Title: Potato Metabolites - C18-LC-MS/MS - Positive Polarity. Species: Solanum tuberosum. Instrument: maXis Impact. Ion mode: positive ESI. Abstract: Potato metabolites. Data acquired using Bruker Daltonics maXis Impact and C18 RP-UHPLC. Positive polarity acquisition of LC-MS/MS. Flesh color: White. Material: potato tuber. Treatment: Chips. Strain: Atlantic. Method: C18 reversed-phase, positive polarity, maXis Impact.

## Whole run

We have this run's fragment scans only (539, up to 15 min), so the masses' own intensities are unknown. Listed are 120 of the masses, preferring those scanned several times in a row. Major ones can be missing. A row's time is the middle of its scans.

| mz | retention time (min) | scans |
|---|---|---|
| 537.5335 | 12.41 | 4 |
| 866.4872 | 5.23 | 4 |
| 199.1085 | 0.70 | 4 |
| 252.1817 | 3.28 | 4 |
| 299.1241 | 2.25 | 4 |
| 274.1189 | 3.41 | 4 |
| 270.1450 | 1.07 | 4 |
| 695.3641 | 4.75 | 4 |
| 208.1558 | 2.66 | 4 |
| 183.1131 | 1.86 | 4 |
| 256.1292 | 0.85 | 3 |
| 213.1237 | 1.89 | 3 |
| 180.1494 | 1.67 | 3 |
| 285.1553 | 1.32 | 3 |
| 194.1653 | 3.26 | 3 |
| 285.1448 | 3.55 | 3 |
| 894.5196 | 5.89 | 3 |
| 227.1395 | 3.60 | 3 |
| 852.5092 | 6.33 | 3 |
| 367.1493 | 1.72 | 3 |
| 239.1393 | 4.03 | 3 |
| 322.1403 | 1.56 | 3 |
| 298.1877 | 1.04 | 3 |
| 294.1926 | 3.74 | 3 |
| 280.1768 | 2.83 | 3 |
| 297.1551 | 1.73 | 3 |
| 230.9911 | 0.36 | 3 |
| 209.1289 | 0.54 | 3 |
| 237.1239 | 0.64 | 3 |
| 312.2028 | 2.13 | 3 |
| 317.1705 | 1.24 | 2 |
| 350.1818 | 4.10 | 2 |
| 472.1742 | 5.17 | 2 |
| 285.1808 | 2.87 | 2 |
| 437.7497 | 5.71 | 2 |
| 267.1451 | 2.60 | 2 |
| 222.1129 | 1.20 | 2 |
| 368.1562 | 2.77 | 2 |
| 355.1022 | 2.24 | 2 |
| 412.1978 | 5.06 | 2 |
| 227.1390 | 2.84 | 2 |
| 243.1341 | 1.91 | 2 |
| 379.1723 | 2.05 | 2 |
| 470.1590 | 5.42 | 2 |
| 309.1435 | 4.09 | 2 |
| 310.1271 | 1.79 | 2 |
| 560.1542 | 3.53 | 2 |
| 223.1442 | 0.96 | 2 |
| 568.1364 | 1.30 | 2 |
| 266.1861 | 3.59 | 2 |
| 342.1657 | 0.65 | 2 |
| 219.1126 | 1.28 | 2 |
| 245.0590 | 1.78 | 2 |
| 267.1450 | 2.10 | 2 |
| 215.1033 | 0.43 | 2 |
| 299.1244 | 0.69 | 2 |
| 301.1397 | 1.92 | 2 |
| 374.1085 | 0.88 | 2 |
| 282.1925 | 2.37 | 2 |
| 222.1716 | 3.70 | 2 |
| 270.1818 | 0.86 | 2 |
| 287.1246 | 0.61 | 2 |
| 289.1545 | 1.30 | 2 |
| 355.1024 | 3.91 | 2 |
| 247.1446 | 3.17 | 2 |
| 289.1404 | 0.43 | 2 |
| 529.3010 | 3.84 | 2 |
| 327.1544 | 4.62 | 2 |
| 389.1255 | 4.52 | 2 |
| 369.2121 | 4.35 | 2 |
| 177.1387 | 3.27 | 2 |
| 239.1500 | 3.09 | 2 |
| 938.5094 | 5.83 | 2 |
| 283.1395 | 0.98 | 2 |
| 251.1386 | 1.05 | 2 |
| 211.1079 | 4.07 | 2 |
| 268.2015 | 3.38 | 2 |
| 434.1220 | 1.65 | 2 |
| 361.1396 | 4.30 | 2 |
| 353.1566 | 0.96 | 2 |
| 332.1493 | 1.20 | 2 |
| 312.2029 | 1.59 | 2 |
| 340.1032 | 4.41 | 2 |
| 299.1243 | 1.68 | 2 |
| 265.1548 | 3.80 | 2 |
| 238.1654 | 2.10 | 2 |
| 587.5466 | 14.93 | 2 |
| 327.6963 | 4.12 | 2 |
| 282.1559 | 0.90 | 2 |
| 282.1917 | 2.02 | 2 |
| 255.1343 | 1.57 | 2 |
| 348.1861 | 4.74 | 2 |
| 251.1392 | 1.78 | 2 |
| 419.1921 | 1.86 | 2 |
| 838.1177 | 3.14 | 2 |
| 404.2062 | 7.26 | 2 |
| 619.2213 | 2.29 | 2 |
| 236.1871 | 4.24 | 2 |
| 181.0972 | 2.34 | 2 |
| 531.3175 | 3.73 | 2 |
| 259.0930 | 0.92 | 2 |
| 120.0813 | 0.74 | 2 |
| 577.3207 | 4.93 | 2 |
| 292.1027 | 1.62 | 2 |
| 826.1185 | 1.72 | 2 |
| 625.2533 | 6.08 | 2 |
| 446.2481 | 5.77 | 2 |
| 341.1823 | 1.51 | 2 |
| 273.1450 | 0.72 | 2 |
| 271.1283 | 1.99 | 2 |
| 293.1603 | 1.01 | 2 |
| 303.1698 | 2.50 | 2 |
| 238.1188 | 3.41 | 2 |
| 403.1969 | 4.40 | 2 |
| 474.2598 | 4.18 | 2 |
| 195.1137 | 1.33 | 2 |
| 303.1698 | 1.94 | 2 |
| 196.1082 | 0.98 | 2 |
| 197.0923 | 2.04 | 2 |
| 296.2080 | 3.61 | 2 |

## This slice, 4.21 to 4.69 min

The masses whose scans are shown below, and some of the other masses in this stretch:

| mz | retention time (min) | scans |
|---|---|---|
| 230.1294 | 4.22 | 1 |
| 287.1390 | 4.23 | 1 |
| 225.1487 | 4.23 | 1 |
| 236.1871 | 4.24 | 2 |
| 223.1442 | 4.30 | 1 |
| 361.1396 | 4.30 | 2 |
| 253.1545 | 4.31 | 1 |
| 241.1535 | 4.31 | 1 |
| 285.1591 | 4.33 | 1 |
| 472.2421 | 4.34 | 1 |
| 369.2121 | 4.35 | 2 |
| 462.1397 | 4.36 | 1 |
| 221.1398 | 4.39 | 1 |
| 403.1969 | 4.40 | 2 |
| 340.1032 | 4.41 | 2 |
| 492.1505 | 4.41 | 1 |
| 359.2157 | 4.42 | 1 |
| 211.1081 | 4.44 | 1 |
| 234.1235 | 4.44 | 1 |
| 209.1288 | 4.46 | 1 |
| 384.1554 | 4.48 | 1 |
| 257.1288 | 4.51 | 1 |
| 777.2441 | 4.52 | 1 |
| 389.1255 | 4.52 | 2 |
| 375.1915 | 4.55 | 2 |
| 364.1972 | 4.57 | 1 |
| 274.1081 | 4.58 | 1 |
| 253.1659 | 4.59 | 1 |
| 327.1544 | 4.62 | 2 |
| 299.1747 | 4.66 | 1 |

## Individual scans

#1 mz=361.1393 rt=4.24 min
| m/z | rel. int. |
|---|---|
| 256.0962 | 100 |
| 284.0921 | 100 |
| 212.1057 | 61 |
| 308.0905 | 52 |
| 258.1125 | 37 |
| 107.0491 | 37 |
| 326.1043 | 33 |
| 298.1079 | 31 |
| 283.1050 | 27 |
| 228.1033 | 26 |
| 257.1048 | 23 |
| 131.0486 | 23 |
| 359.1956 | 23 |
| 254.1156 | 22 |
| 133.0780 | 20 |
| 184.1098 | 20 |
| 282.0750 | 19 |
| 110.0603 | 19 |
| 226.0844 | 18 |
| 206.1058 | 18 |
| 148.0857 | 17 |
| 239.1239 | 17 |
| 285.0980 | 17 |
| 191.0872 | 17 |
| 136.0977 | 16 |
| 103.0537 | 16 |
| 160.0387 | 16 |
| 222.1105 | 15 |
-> Likely formula C18H20N2O6 ([M+H]+, ion C18H21N2O6+). This scan alone may not settle the call.
Fragment ions: 326.1043 C18H16NO5+; 308.0905 C18H14NO4+; 298.1079 C17H16NO4+; 284.0921 C16H14NO4+; 283.1050 C13H17NO6+•; 282.0750 C16H12NO4+; 258.1125 C15H16NO3+; 257.1048 C15H15NO3+•; 256.0962 C15H14NO3+; 254.1156 C16H16NO2+; 228.1033 C14H14NO2+; 226.0844 C14H12NO2+; 212.1057 C14H14NO+; 206.1058 C11H14N2O2+•; 160.0387 C9H6NO2+; 136.0977 C5H14NO3+; 131.0486 C9H7O+; 110.0603 C6H8NO+; 107.0491 C7H7O+; 103.0537 C8H7+

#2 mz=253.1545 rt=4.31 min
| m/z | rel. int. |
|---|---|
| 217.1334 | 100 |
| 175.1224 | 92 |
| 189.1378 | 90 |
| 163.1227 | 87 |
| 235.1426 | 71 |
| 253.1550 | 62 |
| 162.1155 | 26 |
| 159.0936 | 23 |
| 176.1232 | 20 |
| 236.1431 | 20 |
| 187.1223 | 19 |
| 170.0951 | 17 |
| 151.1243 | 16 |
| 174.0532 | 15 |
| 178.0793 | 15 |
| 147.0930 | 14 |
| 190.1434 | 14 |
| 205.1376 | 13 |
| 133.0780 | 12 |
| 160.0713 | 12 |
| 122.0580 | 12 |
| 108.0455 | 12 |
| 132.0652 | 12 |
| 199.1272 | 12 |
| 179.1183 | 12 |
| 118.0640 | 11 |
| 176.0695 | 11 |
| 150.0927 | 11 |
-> Likely formula C13H20N2O3 ([M+H]+, ion C13H21N2O3+).
Fragment ions: 253.1550 C13H21N2O3+ (precursor); 235.1426 C13H19N2O2+; 217.1334 C13H17N2O+; 189.1378 C12H17N2+; 187.1223 C12H15N2+; 179.1183 C10H15N2O+; 176.0695 C10H10NO2+; 175.1224 C11H15N2+; 170.0951 C12H12N+; 163.1227 C10H15N2+; 162.1155 C10H14N2+•; 132.0652 C5H10NO3+; 118.0640 C8H8N+; 108.0455 C6H6NO+

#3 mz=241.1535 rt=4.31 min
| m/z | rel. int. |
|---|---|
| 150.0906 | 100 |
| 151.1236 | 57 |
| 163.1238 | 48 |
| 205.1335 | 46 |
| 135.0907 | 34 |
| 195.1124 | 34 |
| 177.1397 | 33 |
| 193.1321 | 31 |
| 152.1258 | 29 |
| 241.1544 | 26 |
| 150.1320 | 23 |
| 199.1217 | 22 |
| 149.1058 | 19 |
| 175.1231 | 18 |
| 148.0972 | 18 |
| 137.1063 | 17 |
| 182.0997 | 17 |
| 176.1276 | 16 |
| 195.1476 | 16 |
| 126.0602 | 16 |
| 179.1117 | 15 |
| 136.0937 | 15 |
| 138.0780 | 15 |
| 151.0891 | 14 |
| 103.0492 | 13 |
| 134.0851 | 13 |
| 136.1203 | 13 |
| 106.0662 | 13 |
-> Tentative composition C12H21N2O3+.
Fragment ions: 241.1544 C12H21N2O3+ (precursor); 205.1335 C12H17N2O+; 195.1476 C11H19N2O+; 195.1124 C10H15N2O2+; 193.1321 C11H17N2O+; 177.1397 C11H17N2+; 176.1276 C8H18NO3+; 175.1231 C11H15N2+; 163.1238 C10H15N2+; 151.1236 C9H15N2+; 150.0906 C9H12NO+; 148.0972 C6H14NO3+; 138.0780 C7H10N2O+•; 137.1063 C8H13N2+; 135.0907 C8H11N2+; 106.0662 C7H8N+; 103.0492 C3H7N2O2+

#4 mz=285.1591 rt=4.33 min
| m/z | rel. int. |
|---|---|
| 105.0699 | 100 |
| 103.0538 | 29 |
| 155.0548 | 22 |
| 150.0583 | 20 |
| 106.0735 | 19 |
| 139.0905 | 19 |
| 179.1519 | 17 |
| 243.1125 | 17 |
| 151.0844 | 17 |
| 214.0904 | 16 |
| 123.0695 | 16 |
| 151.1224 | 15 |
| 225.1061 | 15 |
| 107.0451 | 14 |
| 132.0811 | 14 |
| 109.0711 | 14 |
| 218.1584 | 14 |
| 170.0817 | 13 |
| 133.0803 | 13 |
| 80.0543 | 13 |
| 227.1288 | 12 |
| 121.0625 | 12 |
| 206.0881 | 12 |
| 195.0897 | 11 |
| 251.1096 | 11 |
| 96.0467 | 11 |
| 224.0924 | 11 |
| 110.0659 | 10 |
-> Likely formula C17H20N2O2 ([M+H]+, ion C17H21N2O2+). Much of the strong signal is not assigned to this ion.

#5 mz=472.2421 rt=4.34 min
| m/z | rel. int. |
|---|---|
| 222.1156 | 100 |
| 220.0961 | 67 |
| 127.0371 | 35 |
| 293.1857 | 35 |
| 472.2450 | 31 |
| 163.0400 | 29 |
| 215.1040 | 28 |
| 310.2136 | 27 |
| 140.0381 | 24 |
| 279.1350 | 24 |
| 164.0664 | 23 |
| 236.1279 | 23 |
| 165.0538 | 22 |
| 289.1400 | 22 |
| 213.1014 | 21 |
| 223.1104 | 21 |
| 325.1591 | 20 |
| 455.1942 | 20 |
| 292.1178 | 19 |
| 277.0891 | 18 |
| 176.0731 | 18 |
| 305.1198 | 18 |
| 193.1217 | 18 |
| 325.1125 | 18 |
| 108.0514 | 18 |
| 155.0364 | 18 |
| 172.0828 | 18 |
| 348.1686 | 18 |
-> Likely formula C25H33N3O6 ([M+H]+, ion C25H34N3O6+). This scan alone may not settle the call.
Fragment ions: 472.2450 C25H34N3O6+ (precursor); 348.1686 C18H24N2O5+•; 325.1591 C24H21O+; 310.2136 C16H28N3O3+; 293.1857 C16H25N2O3+; 292.1178 C15H18NO5+; 289.1400 C12H21N2O6+; 279.1350 C14H19N2O4+; 236.1279 C13H18NO3+; 222.1156 C15H14N2+•; 220.0961 C12H14NO3+; 215.1040 C9H15N2O4+; 213.1014 C13H13N2O+; 193.1217 C12H17O2+; 165.0538 C9H9O3+; 164.0664 C4H10N3O4+; 163.0400 C9H7O3+; 127.0371 C4H5N3O2+•
Ranked candidates for C25H33N3O6 [M+H]+: 0.46 O=C(C=Cc1ccc(O)c(O)c1)NCCCCNCCCNC(=O)CCc1ccc(O)c(O)c1; 0.54 other

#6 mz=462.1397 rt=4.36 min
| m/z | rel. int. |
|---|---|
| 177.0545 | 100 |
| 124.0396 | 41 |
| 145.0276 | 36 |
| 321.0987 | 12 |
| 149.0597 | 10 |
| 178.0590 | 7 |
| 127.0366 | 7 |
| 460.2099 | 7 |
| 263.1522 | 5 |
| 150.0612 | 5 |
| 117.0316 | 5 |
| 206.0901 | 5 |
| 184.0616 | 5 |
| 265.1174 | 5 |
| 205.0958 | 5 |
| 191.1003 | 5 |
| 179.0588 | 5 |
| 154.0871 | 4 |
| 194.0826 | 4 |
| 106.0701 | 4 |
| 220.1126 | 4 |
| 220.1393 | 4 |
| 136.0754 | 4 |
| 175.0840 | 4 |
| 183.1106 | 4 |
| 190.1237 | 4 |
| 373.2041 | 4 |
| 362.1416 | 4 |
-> Tentative composition C22H24NO10+.
Fragment ions: 220.1126 C16H14N+; 190.1237 C12H16NO+; 184.0616 C8H10NO4+; 177.0545 C10H9O3+; 154.0871 C8H12NO2+; 149.0597 C9H9O2+; 145.0276 C9H5O2+; 136.0754 C8H10NO+; 124.0396 C6H6NO2+

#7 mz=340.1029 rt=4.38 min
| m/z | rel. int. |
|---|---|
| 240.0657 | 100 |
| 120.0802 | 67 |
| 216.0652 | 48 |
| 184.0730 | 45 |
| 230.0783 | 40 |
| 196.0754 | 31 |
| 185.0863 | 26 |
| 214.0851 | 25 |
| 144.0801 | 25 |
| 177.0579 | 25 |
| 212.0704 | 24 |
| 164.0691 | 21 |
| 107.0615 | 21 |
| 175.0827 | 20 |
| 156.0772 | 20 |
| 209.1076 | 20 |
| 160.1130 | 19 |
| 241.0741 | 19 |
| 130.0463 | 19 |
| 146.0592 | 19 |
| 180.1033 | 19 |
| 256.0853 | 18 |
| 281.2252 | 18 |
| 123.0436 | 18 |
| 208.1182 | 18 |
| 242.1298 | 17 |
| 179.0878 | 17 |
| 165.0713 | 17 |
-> Precursor loses C6H8O6 to 164.0691. Fragments with one fitting formula: 160.1130 C11H14N+.

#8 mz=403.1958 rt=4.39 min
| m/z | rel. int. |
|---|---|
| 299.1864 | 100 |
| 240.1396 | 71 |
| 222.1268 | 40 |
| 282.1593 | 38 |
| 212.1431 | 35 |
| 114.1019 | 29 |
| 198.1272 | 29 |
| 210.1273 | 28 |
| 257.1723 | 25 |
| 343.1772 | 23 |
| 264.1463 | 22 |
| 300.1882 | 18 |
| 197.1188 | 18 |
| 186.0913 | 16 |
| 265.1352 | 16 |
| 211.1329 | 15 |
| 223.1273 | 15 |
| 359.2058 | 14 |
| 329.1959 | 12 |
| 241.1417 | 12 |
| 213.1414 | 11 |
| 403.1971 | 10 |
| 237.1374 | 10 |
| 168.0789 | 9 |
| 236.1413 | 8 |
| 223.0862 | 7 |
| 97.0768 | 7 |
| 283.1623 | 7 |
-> Precursor loses CO2 to 359.2058, C2H2O3 to 329.1959. Fragments with one fitting formula: 114.1019 C5H12N3+, 97.0768 C5H9N2+.

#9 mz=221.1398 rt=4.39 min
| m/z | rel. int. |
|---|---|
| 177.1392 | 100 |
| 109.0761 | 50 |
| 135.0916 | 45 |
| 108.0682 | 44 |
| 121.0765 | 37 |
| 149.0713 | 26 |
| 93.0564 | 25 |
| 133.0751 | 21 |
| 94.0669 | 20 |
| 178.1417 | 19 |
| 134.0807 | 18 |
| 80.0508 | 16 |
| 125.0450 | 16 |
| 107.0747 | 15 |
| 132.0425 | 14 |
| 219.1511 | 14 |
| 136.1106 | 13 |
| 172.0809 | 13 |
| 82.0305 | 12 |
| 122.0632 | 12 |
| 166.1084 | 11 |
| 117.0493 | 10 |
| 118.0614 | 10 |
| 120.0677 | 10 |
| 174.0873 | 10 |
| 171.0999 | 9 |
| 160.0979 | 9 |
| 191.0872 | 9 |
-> Candidate ion formulas, none certain: C11H17N4O+, score 0.15. Fragments with one fitting formula: 109.0761 C6H9N2+.

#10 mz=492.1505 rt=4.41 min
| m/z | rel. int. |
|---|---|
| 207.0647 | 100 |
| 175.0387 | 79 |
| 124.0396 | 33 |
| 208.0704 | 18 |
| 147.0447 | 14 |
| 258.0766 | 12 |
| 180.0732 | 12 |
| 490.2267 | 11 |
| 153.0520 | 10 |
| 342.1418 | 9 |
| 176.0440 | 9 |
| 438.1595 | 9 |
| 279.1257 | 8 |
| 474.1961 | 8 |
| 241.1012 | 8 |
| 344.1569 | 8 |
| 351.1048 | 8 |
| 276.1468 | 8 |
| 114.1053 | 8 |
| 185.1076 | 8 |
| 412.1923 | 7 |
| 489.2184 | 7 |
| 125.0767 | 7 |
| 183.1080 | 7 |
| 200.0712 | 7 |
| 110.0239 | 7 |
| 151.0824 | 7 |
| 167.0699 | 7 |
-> Tentative composition C23H26NO11+.
Fragment ions: 351.1048 C17H19O8+; 258.0766 C14H12NO4+; 241.1012 C19H13+; 207.0647 C11H11O4+; 200.0712 C12H10NO2+; 175.0387 C10H7O3+; 167.0699 C9H11O3+; 147.0447 C9H7O2+; 124.0396 C6H6NO2+; 110.0239 C5H4NO2+

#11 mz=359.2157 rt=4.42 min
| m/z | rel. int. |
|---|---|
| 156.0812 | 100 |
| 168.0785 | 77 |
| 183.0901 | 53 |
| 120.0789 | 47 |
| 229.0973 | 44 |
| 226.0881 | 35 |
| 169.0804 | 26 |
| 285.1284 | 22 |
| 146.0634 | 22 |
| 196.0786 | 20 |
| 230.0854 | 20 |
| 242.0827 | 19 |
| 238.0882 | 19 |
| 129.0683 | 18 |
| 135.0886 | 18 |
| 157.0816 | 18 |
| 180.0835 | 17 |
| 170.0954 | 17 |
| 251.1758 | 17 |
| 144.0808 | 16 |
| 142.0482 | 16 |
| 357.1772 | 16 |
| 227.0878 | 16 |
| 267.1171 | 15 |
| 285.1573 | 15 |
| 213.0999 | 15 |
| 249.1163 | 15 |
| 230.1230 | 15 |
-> Fragments with one fitting formula: 156.0812 C11H10N+, 144.0808 C10H10N+.

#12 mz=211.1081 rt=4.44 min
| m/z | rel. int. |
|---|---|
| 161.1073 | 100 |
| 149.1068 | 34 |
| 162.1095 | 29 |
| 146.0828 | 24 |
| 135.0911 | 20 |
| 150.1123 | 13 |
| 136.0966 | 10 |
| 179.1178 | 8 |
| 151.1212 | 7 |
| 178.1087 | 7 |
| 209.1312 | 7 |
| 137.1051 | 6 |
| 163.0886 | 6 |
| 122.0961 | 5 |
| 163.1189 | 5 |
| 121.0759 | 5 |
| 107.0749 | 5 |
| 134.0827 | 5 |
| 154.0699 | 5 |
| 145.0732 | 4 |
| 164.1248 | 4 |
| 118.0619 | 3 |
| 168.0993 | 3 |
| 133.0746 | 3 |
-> Tentative composition C10H15N2O3+.

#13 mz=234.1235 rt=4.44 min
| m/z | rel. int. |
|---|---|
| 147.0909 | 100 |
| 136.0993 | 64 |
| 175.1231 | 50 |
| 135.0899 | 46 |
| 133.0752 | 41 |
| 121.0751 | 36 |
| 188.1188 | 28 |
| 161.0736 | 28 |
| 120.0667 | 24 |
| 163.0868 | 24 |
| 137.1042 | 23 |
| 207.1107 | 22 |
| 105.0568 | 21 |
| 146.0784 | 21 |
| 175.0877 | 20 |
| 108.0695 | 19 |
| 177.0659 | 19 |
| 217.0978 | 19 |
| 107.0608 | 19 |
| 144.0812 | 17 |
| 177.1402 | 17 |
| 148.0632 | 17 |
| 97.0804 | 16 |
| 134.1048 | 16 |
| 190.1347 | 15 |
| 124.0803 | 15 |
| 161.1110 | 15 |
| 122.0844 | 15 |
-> Likely formula C12H15N3O2 ([M+H]+, ion C12H16N3O2+).
Fragment ions: 217.0978 C12H13N2O2+; 190.1347 C11H16N3+; 188.1188 C11H14N3+; 177.0659 C9H9N2O2+; 175.1231 C11H15N2+; 175.0877 C10H11N2O+; 163.0868 C9H11N2O+; 148.0632 C8H8N2O+•; 147.0909 C9H11N2+; 144.0812 C10H10N+; 136.0993 C8H12N2+•; 133.0752 C8H9N2+; 122.0844 C7H10N2+•; 121.0751 C7H9N2+; 107.0608 C6H7N2+; 105.0568 C7H7N+•

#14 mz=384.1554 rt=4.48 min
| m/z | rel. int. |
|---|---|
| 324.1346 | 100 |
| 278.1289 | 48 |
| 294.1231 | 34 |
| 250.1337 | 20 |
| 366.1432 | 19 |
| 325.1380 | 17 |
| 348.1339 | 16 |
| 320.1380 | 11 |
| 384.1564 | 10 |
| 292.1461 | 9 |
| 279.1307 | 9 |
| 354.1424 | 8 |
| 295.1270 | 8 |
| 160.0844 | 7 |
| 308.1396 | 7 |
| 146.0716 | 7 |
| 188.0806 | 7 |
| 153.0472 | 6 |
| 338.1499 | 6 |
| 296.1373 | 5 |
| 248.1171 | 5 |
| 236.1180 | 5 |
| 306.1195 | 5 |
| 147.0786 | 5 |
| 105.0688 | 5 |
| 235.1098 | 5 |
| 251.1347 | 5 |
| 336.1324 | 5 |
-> Tentative composition C20H22N3O5+.
Fragment ions: 384.1564 C20H22N3O5+ (precursor); 366.1432 C20H20N3O4+; 354.1424 C19H20N3O4+; 348.1339 C20H18N3O3+; 338.1499 C19H20N3O3+; 336.1324 C19H18N3O3+; 324.1346 C18H18N3O3+; 320.1380 C19H18N3O2+; 308.1396 C18H18N3O2+; 296.1373 C17H18N3O2+; 294.1231 C17H16N3O2+; 292.1461 C18H18N3O+; 278.1289 C17H16N3O+; 250.1337 C16H16N3+; 248.1171 C16H14N3+; 236.1180 C15H14N3+; 188.0806 C10H10N3O+; 146.0716 C8H8N3+; 105.0688 C8H9+

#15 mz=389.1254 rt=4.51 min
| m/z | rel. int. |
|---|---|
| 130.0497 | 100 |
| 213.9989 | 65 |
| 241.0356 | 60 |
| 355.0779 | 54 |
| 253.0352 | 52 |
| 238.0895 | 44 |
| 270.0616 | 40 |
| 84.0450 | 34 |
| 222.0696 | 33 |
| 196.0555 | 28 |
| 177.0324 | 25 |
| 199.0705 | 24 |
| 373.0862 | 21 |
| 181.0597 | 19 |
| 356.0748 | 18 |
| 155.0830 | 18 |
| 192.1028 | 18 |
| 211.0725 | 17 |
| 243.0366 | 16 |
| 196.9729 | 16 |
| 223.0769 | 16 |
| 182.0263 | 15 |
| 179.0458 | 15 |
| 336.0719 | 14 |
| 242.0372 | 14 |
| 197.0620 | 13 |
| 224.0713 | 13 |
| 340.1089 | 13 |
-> Fragments with one fitting formula: 130.0497 C5H8NO3+, 84.0450 C4H6NO+.

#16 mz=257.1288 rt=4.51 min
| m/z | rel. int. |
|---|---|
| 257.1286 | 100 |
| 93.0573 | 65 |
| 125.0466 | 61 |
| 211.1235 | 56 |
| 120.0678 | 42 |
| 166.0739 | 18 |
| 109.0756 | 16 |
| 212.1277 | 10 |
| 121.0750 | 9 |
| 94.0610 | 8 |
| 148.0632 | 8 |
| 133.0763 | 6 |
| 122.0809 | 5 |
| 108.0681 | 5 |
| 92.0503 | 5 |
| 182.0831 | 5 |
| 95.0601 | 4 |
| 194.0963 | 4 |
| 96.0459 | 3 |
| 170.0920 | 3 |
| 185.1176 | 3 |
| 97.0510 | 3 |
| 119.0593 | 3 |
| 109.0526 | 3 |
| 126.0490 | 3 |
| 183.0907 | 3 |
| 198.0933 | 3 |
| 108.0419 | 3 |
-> Ion formula C15H17N2O2+; adduct and structure open.
Fragment ions: 257.1286 C15H17N2O2+ (precursor); 211.1235 C14H15N2+; 194.0963 C14H12N+; 183.0907 C12H11N2+; 166.0739 C8H10N2O2+•; 148.0632 C8H8N2O+•; 133.0763 C8H9N2+; 125.0466 C6H7NO2+•; 121.0750 C7H9N2+; 120.0678 C7H8N2+•; 119.0593 C7H7N2+; 109.0756 C6H9N2+; 93.0573 C6H7N+•; 92.0503 C6H6N+

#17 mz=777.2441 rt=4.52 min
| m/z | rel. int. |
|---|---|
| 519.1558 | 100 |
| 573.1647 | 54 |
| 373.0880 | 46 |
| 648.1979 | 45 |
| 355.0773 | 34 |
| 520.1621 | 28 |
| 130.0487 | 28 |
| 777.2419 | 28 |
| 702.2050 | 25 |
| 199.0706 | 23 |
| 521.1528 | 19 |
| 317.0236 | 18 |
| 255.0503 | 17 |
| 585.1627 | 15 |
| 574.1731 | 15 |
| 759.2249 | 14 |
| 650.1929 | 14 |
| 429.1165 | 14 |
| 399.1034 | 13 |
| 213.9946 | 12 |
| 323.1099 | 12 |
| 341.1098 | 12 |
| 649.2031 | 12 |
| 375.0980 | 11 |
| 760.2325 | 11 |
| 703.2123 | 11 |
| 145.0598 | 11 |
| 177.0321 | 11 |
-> Precursor loses C5H7NO3 to 648.1979. Fragments with one fitting formula: 145.0598 C5H9N2O3+.

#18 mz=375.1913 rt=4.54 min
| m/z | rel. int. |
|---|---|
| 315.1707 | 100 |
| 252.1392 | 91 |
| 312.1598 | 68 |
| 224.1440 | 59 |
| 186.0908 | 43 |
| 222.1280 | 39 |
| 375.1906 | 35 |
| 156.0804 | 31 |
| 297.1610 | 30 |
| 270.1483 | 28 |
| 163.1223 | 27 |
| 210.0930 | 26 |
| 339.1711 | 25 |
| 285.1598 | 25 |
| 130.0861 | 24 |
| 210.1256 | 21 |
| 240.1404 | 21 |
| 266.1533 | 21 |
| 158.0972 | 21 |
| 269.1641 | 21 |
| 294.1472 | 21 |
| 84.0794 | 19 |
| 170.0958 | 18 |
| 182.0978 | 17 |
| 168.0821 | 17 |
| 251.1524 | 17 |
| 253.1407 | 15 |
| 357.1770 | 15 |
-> Tentative composition C20H27N2O5+. This scan alone may not settle the call.
Fragment ions: 375.1906 C20H27N2O5+ (precursor); 339.1711 C20H23N2O3+; 315.1707 C18H23N2O3+; 312.1598 C19H22NO3+; 297.1610 C18H21N2O2+; 294.1472 C19H20NO2+; 285.1598 C17H21N2O2+; 270.1483 C17H20NO2+; 269.1641 C17H21N2O+; 266.1533 C18H20NO+; 252.1392 C17H18NO+; 251.1524 C17H19N2+; 224.1440 C16H18N+; 222.1280 C16H16N+; 210.1256 C12H18O3+•; 186.0908 C12H12NO+; 170.0958 C12H12N+; 163.1223 C10H15N2+; 158.0972 C11H12N+; 156.0804 C11H10N+; 130.0861 C6H12NO2+

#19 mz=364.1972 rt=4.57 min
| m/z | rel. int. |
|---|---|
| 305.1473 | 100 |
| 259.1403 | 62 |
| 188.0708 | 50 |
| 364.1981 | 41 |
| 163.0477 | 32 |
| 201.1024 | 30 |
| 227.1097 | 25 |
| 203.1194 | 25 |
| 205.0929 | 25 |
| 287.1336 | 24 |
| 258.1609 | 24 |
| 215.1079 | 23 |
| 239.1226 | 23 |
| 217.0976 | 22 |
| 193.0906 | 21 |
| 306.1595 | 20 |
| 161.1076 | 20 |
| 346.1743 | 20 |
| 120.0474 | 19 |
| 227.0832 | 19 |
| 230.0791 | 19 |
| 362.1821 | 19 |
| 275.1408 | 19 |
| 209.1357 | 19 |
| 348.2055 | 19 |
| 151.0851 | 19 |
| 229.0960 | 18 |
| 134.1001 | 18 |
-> Likely formula C17H25N5O4 ([M+H]+, ion C17H26N5O4+). This scan alone may not settle the call.
Fragment ions: 364.1981 C17H26N5O4+ (precursor); 306.1595 C16H22N2O4+•; 275.1408 C15H19N2O3+; 259.1403 C10H19N4O4+; 258.1609 C15H20N3O+; 230.0791 C11H10N4O2+•; 229.0960 C13H13N2O2+; 217.0976 C12H13N2O2+; 215.1079 C14H15O2+; 205.0929 C6H13N4O4+; 201.1024 C12H13N2O+; 188.0708 C11H10NO2+; 163.0477 C6H5N5O+•; 161.1076 C10H13N2+; 151.0851 C6H9N5+•

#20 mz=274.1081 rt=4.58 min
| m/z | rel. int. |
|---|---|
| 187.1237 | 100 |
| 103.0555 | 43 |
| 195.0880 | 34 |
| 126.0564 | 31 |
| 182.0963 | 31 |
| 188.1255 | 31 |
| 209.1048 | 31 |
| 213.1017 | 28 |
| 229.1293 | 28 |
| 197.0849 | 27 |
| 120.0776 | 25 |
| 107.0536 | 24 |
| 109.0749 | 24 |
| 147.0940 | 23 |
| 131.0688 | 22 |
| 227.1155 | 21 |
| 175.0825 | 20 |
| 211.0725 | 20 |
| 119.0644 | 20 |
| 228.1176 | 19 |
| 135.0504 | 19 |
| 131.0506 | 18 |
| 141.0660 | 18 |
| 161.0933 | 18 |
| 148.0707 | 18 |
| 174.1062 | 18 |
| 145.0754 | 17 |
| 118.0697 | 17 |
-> Tentative composition C15H16NO4+. Much of the strong signal is not assigned to this ion.

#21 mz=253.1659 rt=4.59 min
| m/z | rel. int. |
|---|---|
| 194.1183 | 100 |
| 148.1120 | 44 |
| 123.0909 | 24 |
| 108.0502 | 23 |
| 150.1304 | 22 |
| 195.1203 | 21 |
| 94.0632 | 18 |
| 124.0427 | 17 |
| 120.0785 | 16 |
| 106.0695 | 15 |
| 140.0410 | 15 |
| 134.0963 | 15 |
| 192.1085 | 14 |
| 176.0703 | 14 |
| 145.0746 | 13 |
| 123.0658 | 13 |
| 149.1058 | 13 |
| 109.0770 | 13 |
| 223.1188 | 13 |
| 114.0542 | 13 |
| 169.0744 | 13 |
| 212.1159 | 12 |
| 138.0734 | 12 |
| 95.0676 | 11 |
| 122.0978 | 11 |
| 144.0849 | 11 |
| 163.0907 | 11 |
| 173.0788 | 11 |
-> Fragments with one fitting formula: 148.1120 C10H14N+, 134.0963 C9H12N+, 109.0770 C6H9N2+.

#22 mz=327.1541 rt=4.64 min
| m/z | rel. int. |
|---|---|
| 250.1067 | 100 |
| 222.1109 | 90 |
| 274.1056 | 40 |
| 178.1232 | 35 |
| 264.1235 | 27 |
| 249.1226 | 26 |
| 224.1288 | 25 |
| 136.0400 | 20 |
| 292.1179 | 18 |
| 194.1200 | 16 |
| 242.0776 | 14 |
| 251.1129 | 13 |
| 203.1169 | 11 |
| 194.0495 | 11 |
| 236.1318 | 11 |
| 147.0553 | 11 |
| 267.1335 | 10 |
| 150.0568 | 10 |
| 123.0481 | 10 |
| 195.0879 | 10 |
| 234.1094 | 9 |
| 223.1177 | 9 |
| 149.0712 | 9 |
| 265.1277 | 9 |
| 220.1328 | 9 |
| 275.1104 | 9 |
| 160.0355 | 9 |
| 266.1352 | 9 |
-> Likely formula C15H22N2O6 ([M+H]+, ion C15H23N2O6+).
Fragment ions: 292.1179 C15H18NO5+; 274.1056 C15H16NO4+; 267.1335 C13H19N2O4+; 264.1235 C14H18NO4+; 250.1067 C13H16NO4+; 249.1226 C13H17N2O3+; 242.0776 C11H14O6+•; 224.1288 C12H18NO3+; 223.1177 C9H19O6+; 222.1109 C12H16NO3+; 220.1328 C13H18NO2+; 203.1169 C12H15N2O+; 178.1232 C11H16NO+; 149.0712 C8H9N2O+; 147.0553 C8H7N2O+; 136.0400 C7H6NO2+

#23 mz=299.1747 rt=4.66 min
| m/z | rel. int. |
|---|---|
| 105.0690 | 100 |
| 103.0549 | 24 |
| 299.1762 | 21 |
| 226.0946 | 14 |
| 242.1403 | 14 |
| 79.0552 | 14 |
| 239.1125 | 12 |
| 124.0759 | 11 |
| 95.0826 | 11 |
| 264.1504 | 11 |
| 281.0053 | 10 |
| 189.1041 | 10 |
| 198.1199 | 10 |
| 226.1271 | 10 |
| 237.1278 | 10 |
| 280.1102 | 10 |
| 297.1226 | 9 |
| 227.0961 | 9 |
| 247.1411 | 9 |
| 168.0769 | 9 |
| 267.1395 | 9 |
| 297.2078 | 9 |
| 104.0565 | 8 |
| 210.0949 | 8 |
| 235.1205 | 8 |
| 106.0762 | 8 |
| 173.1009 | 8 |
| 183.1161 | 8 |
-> Candidate ion formulas, none certain: C18H23N2O2+, score 0.41. Fragments with one fitting formula: 103.0549 C8H7+, 79.0552 C6H7+.

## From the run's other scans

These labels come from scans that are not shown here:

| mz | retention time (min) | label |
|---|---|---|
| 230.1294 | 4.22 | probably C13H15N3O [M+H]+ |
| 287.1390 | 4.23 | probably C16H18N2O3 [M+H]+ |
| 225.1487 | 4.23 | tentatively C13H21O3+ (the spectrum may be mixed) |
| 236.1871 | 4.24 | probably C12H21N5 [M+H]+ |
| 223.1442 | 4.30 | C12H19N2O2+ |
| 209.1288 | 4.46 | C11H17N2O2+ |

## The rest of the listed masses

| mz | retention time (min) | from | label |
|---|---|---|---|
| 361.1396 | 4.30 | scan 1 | probably C18H20N2O6 [M+H]+ |
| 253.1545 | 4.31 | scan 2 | probably C13H20N2O3 [M+H]+ |
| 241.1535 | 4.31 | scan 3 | tentatively C12H21N2O3+ |
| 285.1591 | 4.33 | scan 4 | probably C17H20N2O2 [M+H]+ (the spectrum may be mixed) |
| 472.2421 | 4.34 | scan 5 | probably C25H33N3O6 [M+H]+ |
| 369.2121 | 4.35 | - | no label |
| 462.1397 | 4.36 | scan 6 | tentatively C22H24NO10+ |
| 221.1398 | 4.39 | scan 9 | no label |
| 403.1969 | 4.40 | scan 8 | no label |
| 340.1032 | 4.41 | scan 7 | no label |
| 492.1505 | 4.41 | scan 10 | tentatively C23H26NO11+ |
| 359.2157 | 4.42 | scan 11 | no label |
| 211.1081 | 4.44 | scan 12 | tentatively C10H15N2O3+ |
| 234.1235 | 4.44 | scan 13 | probably C12H15N3O2 [M+H]+ |
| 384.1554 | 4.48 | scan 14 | tentatively C20H22N3O5+ |
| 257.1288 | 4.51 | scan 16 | C15H17N2O2+ |
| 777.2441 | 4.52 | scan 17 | no label |
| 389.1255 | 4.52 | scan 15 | no label |
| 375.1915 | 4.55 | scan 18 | tentatively C20H27N2O5+ |
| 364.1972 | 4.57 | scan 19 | probably C17H25N5O4 [M+H]+ |
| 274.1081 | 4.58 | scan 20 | tentatively C15H16NO4+ (the spectrum may be mixed) |
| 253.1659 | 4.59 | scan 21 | no label |
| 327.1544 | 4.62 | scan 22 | probably C15H22N2O6 [M+H]+ |
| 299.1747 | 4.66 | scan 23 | no label |